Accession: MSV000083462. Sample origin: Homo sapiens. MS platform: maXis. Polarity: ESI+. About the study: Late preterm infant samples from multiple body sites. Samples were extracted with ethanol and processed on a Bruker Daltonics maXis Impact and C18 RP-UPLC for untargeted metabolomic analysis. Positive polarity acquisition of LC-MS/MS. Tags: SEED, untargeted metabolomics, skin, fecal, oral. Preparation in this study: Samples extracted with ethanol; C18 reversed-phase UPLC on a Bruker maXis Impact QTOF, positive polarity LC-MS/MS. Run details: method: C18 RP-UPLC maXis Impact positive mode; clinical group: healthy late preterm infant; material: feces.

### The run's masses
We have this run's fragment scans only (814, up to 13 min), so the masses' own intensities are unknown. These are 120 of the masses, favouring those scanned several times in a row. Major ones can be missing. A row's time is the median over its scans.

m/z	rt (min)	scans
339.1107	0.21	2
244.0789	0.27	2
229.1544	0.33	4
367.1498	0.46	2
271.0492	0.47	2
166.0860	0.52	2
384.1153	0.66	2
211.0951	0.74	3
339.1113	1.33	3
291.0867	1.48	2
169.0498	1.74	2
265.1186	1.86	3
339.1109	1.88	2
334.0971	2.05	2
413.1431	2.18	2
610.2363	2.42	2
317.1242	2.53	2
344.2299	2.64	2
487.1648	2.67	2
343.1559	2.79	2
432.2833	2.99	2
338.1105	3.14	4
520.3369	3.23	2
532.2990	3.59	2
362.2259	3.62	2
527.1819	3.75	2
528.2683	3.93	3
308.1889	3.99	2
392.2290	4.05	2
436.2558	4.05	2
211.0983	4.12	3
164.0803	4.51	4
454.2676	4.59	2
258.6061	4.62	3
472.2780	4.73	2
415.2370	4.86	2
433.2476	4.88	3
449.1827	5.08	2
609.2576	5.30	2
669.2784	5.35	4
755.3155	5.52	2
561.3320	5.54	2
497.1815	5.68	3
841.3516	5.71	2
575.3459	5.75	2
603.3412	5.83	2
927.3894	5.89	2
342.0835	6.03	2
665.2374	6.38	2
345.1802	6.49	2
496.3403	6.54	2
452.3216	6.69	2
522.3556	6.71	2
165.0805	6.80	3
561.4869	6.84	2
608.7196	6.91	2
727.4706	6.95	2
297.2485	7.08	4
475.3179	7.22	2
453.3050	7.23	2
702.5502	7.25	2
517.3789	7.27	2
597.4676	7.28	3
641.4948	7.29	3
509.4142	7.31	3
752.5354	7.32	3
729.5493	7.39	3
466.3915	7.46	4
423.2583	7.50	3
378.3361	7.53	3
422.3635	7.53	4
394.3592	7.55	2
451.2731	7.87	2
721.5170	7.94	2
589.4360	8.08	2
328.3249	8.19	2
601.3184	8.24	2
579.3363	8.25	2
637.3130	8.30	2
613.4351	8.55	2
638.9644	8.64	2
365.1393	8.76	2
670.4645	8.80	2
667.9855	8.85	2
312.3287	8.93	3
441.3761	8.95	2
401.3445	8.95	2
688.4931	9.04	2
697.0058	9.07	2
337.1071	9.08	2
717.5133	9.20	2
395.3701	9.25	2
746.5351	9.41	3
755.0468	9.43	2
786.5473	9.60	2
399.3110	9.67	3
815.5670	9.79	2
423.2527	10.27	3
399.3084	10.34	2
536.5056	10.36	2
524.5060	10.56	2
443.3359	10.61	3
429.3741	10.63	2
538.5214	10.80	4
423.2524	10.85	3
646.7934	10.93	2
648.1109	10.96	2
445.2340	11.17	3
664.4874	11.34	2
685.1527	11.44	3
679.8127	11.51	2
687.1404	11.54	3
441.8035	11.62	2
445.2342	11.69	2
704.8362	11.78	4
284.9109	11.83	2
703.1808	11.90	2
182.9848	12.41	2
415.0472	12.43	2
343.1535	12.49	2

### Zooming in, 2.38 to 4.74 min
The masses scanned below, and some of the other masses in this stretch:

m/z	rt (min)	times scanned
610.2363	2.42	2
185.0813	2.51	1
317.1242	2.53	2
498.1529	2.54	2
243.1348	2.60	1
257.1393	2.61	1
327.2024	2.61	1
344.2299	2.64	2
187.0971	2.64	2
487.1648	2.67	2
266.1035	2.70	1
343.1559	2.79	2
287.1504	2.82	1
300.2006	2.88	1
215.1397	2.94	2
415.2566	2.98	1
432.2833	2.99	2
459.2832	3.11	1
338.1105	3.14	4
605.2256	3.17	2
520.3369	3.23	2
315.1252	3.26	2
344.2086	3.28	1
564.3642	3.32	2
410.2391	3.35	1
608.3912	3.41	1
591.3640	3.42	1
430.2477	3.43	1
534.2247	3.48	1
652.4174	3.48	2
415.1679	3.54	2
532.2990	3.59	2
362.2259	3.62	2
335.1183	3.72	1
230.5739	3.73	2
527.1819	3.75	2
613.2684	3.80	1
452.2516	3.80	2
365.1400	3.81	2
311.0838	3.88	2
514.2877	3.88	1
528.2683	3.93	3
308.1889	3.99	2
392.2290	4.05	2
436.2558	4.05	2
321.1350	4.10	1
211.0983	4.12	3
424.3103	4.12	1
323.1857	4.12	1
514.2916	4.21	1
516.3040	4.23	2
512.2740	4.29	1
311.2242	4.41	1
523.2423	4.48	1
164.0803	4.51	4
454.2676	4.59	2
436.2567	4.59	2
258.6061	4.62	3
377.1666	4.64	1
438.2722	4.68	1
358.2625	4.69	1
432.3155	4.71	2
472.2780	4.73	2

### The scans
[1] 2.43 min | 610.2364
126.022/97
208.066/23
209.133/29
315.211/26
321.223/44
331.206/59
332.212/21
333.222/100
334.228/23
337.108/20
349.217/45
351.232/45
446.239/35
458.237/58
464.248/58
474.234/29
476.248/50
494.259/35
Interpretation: Candidate ion formulas, none certain: C29H40NO11S+ 0.14. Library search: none.

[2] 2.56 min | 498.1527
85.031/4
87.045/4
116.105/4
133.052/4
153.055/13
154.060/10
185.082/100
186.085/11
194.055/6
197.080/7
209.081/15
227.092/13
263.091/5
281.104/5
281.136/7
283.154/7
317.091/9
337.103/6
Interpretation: Best ion formula, uncertain: C19H29N3NaO9S+. This ion alone may not settle the call. Estimated probability 0.88.
Fragment ions: 185.082 C9H13O4+; 153.055 C8H9O3+; 87.045 C4H7O2+

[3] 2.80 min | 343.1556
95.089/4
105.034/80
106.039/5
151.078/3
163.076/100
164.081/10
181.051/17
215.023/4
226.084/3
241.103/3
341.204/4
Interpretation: [M+H]+ of C20H22O5; best candidate, uncertain: Di(propylene glycol) dibenzoate, CC(COCC(C)OC(=O)c1ccccc1)OC(=O)c1ccccc1. Estimated probability 0.60. Likely class: Benzene and substituted derivatives.
Possible structures for C20H22O5 [M+H]+ (probability): Di(propylene glycol) dibenzoate, CC(COCC(C)OC(=O)c1ccccc1)OC(=O)c1ccccc1 (0.60); 2-(2-benzoyloxypropoxy)propyl benzoate, CC(COC(=O)c1ccccc1)OCC(C)OC(=O)c1ccccc1 (0.11); 3-(3-benzoyloxypropoxy)propyl benzoate, O=C(OCCCOCCCOC(=O)c1ccccc1)c1ccccc1 (0.10); 2-(1-benzoyloxypropan-2-yloxy)propyl benzoate, CC(COC(=O)c1ccccc1)OC(C)COC(=O)c1ccccc1 (0.09); other (0.10)
Fragment ions: 181.051 C9H9O4+; 163.076 C10H11O2+; 105.034 C7H5O+

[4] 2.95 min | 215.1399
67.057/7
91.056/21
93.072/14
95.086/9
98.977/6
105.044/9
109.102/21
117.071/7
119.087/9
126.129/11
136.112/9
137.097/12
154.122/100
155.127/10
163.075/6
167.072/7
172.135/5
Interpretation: Best ion formula, uncertain: C10H19N2O3+. Estimated probability 0.63.
Possible structures for C10H18N2O3 [M+H]+ (probability): 2-[1-[(carbamoylamino)methyl]cyclohexyl]acetic acid, NC(=O)NCC1(CC(=O)O)CCCCC1 (0.23); other (0.77)
Fragment ions: 172.135 C9H18NO2+ (loss of HNCO); 154.122 C9H16NO+ (loss of CH3NO2); 137.097 C9H13O+ (loss of CH6N2O2); 136.112 C9H14N+ (loss of CH5NO3); 126.129 C8H16N+ (loss of C2H3NO3); 119.087 C9H11+; 117.071 C9H9+; 109.102 C8H13+; 105.044 C6H5N2+; 95.086 C7H11+; 93.072 C7H9+; 91.056 C7H7+

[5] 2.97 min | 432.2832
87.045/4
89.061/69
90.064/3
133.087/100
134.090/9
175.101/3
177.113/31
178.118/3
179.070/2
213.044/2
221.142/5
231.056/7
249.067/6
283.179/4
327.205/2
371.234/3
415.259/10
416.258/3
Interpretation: [M+NH4]+ of C18H38O10, probably Nonaethylene glycol, OCCOCCOCCOCCOCCOCCOCCOCCOCCO. Estimated probability 0.86. Likely class: Organooxygen compounds.
Possible structures for C18H38O10 [M+NH4]+ (probability): Nonaethylene glycol, OCCOCCOCCOCCOCCOCCOCCOCCOCCO (0.86); other (0.14)
Fragment ions: 415.259 C18H39O10+ (loss of NH3); 283.179 C12H27O7+ (*OCCOCCOCCOCCOCCOCCO); 177.113 C8H17O4+ (*CCOCCOCCOCCO); 133.087 C6H13O3+ (*CCOCCOCCO); 89.061 C4H9O2+ (*CCOCCO)

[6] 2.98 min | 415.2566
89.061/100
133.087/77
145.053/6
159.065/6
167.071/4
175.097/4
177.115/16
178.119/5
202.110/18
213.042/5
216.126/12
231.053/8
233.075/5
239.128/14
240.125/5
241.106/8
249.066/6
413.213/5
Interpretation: Appears at about the same time as scan 5, and the two masses fit one molecule, C18H38O10, as [M+NH4]+ there and [M+H]+ here. [M+H]+ of C18H38O10, probably Nonaethylene glycol, OCCOCCOCCOCCOCCOCCOCCOCCOCCO. Estimated probability 0.78. Likely class: Organooxygen compounds.
Possible structures for C18H38O10 [M+H]+ (probability): Nonaethylene glycol, OCCOCCOCCOCCOCCOCCOCCOCCOCCO (0.78); other (0.22)
Fragment ions: 177.115 C8H17O4+ (*CCOCCOCCOCCO); 167.071 C9H11O3+; 159.065 C7H11O4+; 133.087 C6H13O3+ (*CCOCCOCCO); 89.061 C4H9O2+ (*CCOCCO)

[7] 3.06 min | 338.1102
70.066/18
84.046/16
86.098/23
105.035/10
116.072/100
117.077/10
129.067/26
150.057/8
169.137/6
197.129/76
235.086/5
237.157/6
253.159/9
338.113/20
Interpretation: Small ions: 116.072 C5H10NO2+, 86.098 C5H12N+, 84.046 C4H6NO+, 70.066 C4H8N+. Commonly read as 86.098 (leucine or isoleucine immonium), 84.046 (glutamate or glutamine fragment), 70.066 (proline immonium), though other structures fit. No formula scored well. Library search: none.

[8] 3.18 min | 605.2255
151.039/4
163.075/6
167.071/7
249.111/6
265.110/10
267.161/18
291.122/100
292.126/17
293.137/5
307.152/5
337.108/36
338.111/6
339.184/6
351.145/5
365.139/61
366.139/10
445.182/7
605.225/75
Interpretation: [M+Na]+ of C28H38O13; probably Lyoniresinol 9'-glucoside, COc1cc(C2c3c(cc(OC)c(O)c3OC)CC(CO)C2COC2OC(CO)C(O)C(O)C2O)cc(OC)c1O or a near isomer. Estimated probability 0.72. Likely class: Lignan glycosides.
Fragment ions: 605.225 C28H38NaO13+ (precursor); 445.182 C22H30NaO8+; 365.139 C20H22NaO5+; 339.184 C18H27O6+; 337.108 C18H18NaO5+; 265.110 C14H17O5+; 167.071 C9H11O3+

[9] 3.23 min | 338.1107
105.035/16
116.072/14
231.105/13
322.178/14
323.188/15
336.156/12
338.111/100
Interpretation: Best ion formula, uncertain: C18H18NaO5+. The selected precursor is its M+1 isotope peak.

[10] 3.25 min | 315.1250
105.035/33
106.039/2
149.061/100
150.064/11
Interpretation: [M+H]+ of C18H18O5; best candidate, uncertain: Diethylene glycol dibenzoate, O=C(OCCOCCOC(=O)c1ccccc1)c1ccccc1. Estimated probability 0.56.
Possible structures for C18H18O5 [M+H]+ (probability): Diethylene glycol dibenzoate, O=C(OCCOCCOC(=O)c1ccccc1)c1ccccc1 (0.56); other (0.44)
Fragment ions: 149.061 C9H9O2+; 105.035 C7H5O+

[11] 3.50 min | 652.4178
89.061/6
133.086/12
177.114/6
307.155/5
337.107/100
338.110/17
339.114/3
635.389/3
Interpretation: Best ion formula, uncertain: C28H62NO15+.

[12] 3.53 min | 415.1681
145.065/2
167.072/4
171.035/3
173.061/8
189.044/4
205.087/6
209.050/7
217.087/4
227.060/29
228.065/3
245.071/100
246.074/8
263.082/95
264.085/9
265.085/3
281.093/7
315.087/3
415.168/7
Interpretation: Candidate ion formulas, none certain: C22H27N2O4S+ 0.11. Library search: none.

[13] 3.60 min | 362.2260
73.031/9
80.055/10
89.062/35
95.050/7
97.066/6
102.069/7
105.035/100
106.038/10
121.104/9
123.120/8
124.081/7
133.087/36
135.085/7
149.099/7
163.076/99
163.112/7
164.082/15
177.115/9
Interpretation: Small ions: 121.104 C9H13+, 89.062 C4H9O2+, 73.031 C3H5O2+. Commonly read as 89.062 (polyethylene glycol unit), though other structures fit. No formula scored well. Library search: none.

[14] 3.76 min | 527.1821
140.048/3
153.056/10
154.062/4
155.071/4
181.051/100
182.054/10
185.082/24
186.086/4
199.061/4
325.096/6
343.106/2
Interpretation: [M+H]+ of C24H30O13; a weak lead is COc1cc(C(=O)OCC2OC(Oc3cc(OC)c(OC)c(OC)c3)C(O)C(O)C2O)cc(OC)c1O or something close to it. Estimated probability 0.53. Likely class: Tannins.
Possible structures for C24H30O13 [M+H]+ (probability): COc1cc(C(=O)OCC2OC(Oc3cc(OC)c(OC)c(OC)c3)C(O)C(O)C2O)cc(OC)c1O (0.12); COc1cc(OC)c(OC2OC(COC(=O)c3cc(OC)c(O)c(OC)c3)C(O)C(O)C2O)c(OC)c1 (in silico) (0.04); other (0.84)
Fragment ions: 325.096 C15H17O8+; 185.082 C9H13O4+; 181.051 C9H9O4+; 155.071 C8H11O3+; 153.056 C8H9O3+

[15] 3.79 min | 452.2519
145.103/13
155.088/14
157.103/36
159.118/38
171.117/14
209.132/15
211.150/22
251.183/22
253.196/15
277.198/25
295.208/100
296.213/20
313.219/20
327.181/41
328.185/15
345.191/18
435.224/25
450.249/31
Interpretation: Ion C24H38NO5S+, likely [M+H]+ of C24H37NO5S; structure open. Estimated probability 0.72.
Fragment ions: 435.224 C24H35O5S+ (loss of NH3); 345.191 C21H29O2S+; 327.181 C21H27OS+; 253.196 C19H25+; 209.132 C16H17+; 171.117 C13H15+; 159.118 C12H15+; 157.103 C12H13+; 145.103 C11H13+

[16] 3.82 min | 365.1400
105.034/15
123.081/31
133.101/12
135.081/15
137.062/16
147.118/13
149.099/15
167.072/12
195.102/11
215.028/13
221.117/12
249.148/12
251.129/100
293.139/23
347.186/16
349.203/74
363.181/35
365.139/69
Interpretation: Ion C20H22NaO5+, likely [M+Na]+ of C20H22O5; structure open. This ion alone may not settle the call. Estimated probability 0.83.
Fragment ions: 365.139 C20H22NaO5+ (precursor); 167.072 C9H11O3+; 147.118 C11H15+; 135.081 C9H11O+; 123.081 C8H11O+; 105.034 C7H5O+

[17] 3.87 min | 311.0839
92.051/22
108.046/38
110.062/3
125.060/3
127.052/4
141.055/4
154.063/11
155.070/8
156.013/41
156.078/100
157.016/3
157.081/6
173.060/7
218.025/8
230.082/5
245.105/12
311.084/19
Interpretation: [M+H]+ of C12H14N4O4S, probably Sulfadimethoxine, COc1cc(NS(=O)(=O)c2ccc(N)cc2)nc(OC)n1. Estimated probability 0.79. Likely class: Benzene and substituted derivatives.
Possible structures for C12H14N4O4S [M+H]+ (probability): Sulfadimethoxine, COc1cc(NS(=O)(=O)c2ccc(N)cc2)nc(OC)n1 (0.79); sulphamoprine, COc1cc(OC)nc(NS(=O)(=O)c2ccc(N)cc2)n1 (0.09); Sulfadoxine, COc1ncnc(NS(=O)(=O)c2ccc(N)cc2)c1OC (0.05); other (0.07)
Fragment ions: 311.084 C12H15N4O4S+ (precursor); 245.105 C12H13N4O2+ (loss of H2O2S); 218.025 C6H8N3O4S+ (*S(=O)(=O)Nc1cc(OC)nc(OC)n1); 156.078 C6H10N3O2+ (*Nc1cc(OC)nc(OC)n1); 156.013 C6H6NO2S+ (*S(=O)(=O)c1ccc(N)cc1); 155.070 C8H11O3+; 154.063 C6H8N3O2+ (*Nc1cc(OC)nc(OC)n1); 108.046 C6H6NO+; 92.051 C6H6N+ (*c1ccc(N)cc1)

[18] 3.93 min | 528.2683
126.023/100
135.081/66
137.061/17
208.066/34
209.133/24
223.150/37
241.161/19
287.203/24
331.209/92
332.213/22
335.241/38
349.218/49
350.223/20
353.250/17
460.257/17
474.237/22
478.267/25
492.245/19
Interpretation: Ion C26H42NO8S+, likely [M+H]+ of C26H41NO8S; structure open. Estimated probability 0.76. Likely class: Steroids and steroid derivatives.
Fragment ions: 492.245 C26H38NO6S+ (loss of 2 H2O); 474.237 C26H36NO5S+ (loss of 3 H2O); 209.133 C16H17+; 208.066 C7H14NO4S+; 137.061 C8H9O2+; 135.081 C9H11O+; 126.023 C2H8NO3S+

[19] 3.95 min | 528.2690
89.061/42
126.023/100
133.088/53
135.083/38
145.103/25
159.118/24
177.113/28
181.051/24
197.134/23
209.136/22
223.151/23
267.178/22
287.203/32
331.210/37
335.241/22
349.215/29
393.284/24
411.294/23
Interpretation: Ion C26H42NO8S+, likely [M+H]+ of C26H41NO8S; structure open. Estimated probability 0.72. Likely class: Steroids and steroid derivatives. This scan alone may not settle the call.
Fragment ions: 349.215 C24H29O2+; 197.134 C15H17+; 181.051 C9H9O4+; 177.113 C8H17O4+; 159.118 C12H15+; 145.103 C11H13+; 126.023 C2H8NO3S+; 89.061 C4H9O2+

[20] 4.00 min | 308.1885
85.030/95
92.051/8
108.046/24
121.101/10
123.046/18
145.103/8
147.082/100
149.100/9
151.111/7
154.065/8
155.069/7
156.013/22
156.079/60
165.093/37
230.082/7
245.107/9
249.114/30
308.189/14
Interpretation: Best ion formula, uncertain: C17H26NO4+. This scan alone may not settle the call. Estimated probability 0.74.
Fragment ions: 308.189 C17H26NO4+ (precursor); 249.114 C14H17O4+ (loss of C3H9N); 165.093 C10H13O2+; 155.069 C8H11O3+; 154.065 C11H8N+; 151.111 C10H15O+; 147.082 C10H11O+; 145.103 C11H13+; 123.046 C7H7O2+; 121.101 C9H13+; 108.046 C6H6NO+; 92.051 C6H6N+; 85.030 C4H5O2+

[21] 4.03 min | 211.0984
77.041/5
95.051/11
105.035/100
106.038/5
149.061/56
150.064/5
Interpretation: [M+H]+ of C11H14O4, probably 2-(2-Hydroxyethoxy)ethyl benzoate, O=C(OCCOCCO)c1ccccc1. Estimated probability 0.75. Likely class: Benzene and substituted derivatives.
Possible structures for C11H14O4 [M+H]+ (probability): 2-(2-Hydroxyethoxy)ethyl benzoate, O=C(OCCOCCO)c1ccccc1 (0.75); other (0.25)
Fragment ions: 149.061 C9H9O2+ (*CCOC(=O)c1ccccc1); 105.035 C7H5O+ benzoyl; 95.051 C6H7O+; 77.041 C6H5+ phenyl

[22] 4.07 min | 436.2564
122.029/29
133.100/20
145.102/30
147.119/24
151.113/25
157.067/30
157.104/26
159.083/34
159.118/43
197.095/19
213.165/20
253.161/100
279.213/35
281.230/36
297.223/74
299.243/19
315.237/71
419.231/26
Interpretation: Ion C24H38NO4S+, likely [M+H]+ of C24H37NO4S; structure open. This scan alone may not settle the call. Estimated probability 0.75.
Possible structures for C24H37NO4S [M+H]+ (probability): CC(=O)C1C(SCC(N)C(=O)O)CC2C3CC=C4CC(O)CCC4(C)C3CCC21C (0.39); other (0.61)
Fragment ions: 419.231 C24H35O4S+ (loss of NH3); 299.243 C18H35OS+; 213.165 C16H21+; 197.095 C14H13O+; 159.118 C12H15+; 151.113 C10H15O+; 147.119 C11H15+; 145.102 C11H13+; 133.100 C10H13+; 122.029 C3H8NO2S+

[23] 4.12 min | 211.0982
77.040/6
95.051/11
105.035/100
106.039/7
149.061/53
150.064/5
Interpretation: [M+H]+ of C11H14O4, probably 2-(2-Hydroxyethoxy)ethyl benzoate, O=C(OCCOCCO)c1ccccc1. Estimated probability 0.75. Likely class: Benzene and substituted derivatives.
Possible structures for C11H14O4 [M+H]+ (probability): 2-(2-Hydroxyethoxy)ethyl benzoate, O=C(OCCOCCO)c1ccccc1 (0.75); other (0.25)
Fragment ions: 149.061 C9H9O2+ (*CCOC(=O)c1ccccc1); 105.035 C7H5O+ benzoyl; 95.051 C6H7O+; 77.040 C6H5+ phenyl

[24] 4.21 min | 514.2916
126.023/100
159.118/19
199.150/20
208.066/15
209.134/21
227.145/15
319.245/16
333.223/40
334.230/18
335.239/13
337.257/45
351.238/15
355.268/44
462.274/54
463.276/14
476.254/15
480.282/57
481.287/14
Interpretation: Best ion formula, uncertain: C26H44NO7S+. Estimated probability 0.88. Likely class: Steroids and steroid derivatives. This scan alone may not settle the call.
Possible structures for C26H43NO7S [M+H]+ (probability): 7-oxo-taurodeoxycholate, CC(CCC(=O)NCCS(=O)(=O)O)C1CCC2C3C(=O)CC4CC(O)CCC4(C)C3CC(O)C12C (0.08); CC(CCC(=O)NCCS(=O)(=O)O)C1CCC23C4C(CC(O)C12C)C1(C)CCC(O)CC1CC43O (0.03); other (0.89)
Fragment ions: 209.134 C16H17+; 208.066 C7H14NO4S+; 199.150 C15H19+; 159.118 C12H15+; 126.023 C2H8NO3S+

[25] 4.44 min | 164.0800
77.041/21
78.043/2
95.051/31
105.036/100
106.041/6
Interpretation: The ion is C10H11O2+. The selected precursor is its M+1 isotope peak.

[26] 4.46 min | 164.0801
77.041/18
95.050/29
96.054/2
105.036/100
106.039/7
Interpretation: The ion is C10H11O2+. The selected precursor is its M+1 isotope peak. Estimated probability 0.95.

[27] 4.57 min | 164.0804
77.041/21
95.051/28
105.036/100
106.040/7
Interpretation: Best ion formula, uncertain: C10H11O2+. The selected precursor is its M+1 isotope peak.

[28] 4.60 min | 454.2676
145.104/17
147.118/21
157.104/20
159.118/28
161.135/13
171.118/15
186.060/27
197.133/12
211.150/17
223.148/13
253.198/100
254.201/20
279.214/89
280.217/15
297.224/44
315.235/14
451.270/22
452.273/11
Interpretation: Ion C24H40NO5S+, likely [M+H]+ of C24H39NO5S; structure open. Estimated probability 0.73. Likely class: Steroids and steroid derivatives.
Fragment ions: 223.148 C17H19+; 197.133 C15H17+; 186.060 C8H12NO2S+; 171.118 C13H15+; 159.118 C12H15+; 147.118 C11H15+

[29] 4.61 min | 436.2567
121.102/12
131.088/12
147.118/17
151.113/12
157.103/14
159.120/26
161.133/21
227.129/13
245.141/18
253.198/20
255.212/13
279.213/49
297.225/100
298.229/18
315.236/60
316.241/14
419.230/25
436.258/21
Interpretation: Elutes with scan 28, and the two masses fit one molecule, C24H39NO5S, as [M+H]+ there and [M+H-H2O]+ here. So this ion is probably C24H38NO4S+.
Possible structures for C24H37NO4S [M+H]+ (probability): CC(=O)C1C(SCC(N)C(=O)O)CC2C3CC=C4CC(O)CCC4(C)C3CCC21C (0.39); other (0.61)
Fragment ions: 436.258 C24H38NO4S+ (precursor); 419.230 C24H35O4S+ (loss of NH3); 255.212 C19H27+; 227.129 C12H19O4+; 161.133 C12H17+; 159.120 C9H19S+; 157.103 C12H13+; 151.113 C10H15O+; 147.118 C11H15+; 131.088 C7H15S+; 121.102 C9H13+

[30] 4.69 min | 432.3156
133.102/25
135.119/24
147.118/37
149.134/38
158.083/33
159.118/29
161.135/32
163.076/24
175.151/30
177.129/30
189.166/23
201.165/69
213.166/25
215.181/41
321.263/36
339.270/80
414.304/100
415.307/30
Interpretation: [M+H-H2O]+ of C26H43NO5; probably Glycoursodeoxycholic acid, CC(CCC(=O)NCC(=O)O)C1CCC2C3C(O)CC4CC(O)CCC4(C)C3CCC12C or a near isomer. Estimated probability 0.84. Likely class: Steroids and steroid derivatives.
Possible structures (probability): Glycoursodeoxycholic acid, CC(CCC(=O)NCC(=O)O)C1CCC2C3C(O)CC4CC(O)CCC4(C)C3CCC12C as [M+H-H2O]+ (0.09); CC(CCC(=O)NCC(=O)O)C1CCC2C3CC=C4CC(O)CCC4(C)C3CCC12C as [M+H]+ (0.06); Glycohyodeoxycholic acid, CC(CCC(=O)NCC(=O)O)C1CCC2C3CC(O)C4CC(O)CCC4(C)C3CCC12C as [M+H-H2O]+ (0.04); other (0.81)
Fragment ions: 414.304 C26H40NO3+ (loss of H2O); 339.270 C24H35O+ (loss of C2H7NO3); 215.181 C16H23+; 213.166 C16H21+; 201.165 C15H21+; 189.166 C14H21+; 177.129 C12H17O+; 175.151 C13H19+; 163.076 C10H11O2+; 161.135 C12H17+; 159.118 C12H15+; 158.083 C7H12NO3+; 149.134 C11H17+; 147.118 C11H15+; 135.119 C10H15+; 133.102 C10H13+

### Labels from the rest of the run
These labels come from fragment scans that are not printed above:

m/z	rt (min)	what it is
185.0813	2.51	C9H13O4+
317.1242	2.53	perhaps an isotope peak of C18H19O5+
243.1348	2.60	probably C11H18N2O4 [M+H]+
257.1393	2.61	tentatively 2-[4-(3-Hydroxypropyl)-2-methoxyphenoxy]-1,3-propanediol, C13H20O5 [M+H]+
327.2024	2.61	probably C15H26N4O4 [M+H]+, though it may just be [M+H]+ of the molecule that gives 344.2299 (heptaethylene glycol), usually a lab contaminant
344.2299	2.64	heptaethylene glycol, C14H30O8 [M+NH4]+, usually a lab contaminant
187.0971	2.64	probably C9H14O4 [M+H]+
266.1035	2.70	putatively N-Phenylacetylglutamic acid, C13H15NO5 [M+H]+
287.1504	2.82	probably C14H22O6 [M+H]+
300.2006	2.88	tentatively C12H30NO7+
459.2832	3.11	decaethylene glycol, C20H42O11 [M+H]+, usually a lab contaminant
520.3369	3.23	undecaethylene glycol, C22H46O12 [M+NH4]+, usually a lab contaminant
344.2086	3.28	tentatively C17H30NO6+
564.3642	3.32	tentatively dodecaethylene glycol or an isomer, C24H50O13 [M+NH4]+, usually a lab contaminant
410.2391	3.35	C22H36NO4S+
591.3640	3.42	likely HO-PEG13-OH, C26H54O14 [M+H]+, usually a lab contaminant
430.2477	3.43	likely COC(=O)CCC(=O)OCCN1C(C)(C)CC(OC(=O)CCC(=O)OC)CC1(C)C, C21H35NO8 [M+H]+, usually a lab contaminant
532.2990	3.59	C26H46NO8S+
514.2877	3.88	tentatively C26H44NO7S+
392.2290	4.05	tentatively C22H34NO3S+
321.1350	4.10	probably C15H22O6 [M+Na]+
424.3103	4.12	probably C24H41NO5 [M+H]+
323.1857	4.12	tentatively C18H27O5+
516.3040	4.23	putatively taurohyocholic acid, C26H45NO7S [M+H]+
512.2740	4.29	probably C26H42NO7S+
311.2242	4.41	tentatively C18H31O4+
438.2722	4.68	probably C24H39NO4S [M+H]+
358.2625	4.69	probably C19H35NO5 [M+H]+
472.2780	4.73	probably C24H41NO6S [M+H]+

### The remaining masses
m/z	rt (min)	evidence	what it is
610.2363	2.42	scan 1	unknown
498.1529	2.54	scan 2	tentatively C19H29N3NaO9S+
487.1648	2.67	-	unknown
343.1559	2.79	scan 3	tentatively Di(propylene glycol) dibenzoate, C20H22O5 [M+H]+, usually a lab contaminant
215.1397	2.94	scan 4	tentatively C10H19N2O3+
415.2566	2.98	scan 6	likely Nonaethylene glycol, C18H38O10 [M+H]+, usually a lab contaminant
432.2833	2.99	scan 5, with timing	probably [M+NH4]+ of the molecule that gives 415.2566 (likely Nonaethylene glycol), usually a lab contaminant
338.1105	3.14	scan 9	perhaps an isotope peak of C18H18NaO5+
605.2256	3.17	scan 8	likely Lyoniresinol 9'-glucoside or an isomer, C28H38O13 [M+Na]+
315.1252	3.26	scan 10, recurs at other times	tentatively Diethylene glycol dibenzoate, C18H18O5 [M+H]+, usually a lab contaminant (perhaps background, or a peak's tail)
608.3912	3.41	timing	probably [M+NH4]+ of the molecule that gives 591.3640 (likely HO-PEG13-OH), usually a lab contaminant
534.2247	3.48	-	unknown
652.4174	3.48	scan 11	tentatively C28H62NO15+
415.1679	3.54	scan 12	unknown
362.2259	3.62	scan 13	unknown
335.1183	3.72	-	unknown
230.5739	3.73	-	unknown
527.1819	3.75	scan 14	tentatively COc1cc(C(=O)OCC2OC(Oc3cc(OC)c(OC)c(OC)c3)C(O)C(O)C2O)cc(OC)c1O or an isomer, C24H30O13 [M+H]+
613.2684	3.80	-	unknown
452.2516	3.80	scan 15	probably C24H37NO5S [M+H]+
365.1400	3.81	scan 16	probably C20H22O5 [M+Na]+
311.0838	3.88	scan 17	likely Sulfadimethoxine, C12H14N4O4S [M+H]+, often an added standard
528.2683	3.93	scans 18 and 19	probably C26H41NO8S [M+H]+
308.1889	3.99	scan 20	tentatively C17H26NO4+
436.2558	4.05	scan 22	probably C24H37NO4S [M+H]+
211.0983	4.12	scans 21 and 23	likely 2-(2-Hydroxyethoxy)ethyl benzoate, C11H14O4 [M+H]+, usually a lab contaminant
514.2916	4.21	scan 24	tentatively C26H44NO7S+
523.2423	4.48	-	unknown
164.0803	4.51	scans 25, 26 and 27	perhaps an isotope peak of C10H11O2+
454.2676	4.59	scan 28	probably C24H39NO5S [M+H]+
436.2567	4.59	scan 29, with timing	probably [M+H-H2O]+ of the molecule that gives 454.2676 (C24H39NO5S)
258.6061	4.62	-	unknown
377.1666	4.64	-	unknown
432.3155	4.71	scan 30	likely Glycoursodeoxycholic acid or an isomer, C26H43NO5 [M+H-H2O]+

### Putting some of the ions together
- At 2.98 min, 2 masses probably come from one molecule, likely Nonaethylene glycol (C18H38O10), usually a lab contaminant: 415.2566 [M+H]+ and 432.2833 [M+NH4]+.
- At 3.42 min, 2 masses probably come from one molecule, likely HO-PEG13-OH (C26H54O14), usually a lab contaminant: 591.3640 [M+H]+ and 608.3912 [M+NH4]+.
- At 4.59 min, 2 masses probably come from one molecule, C24H39NO5S: 454.2676 [M+H]+ and 436.2567 [M+H-H2O]+.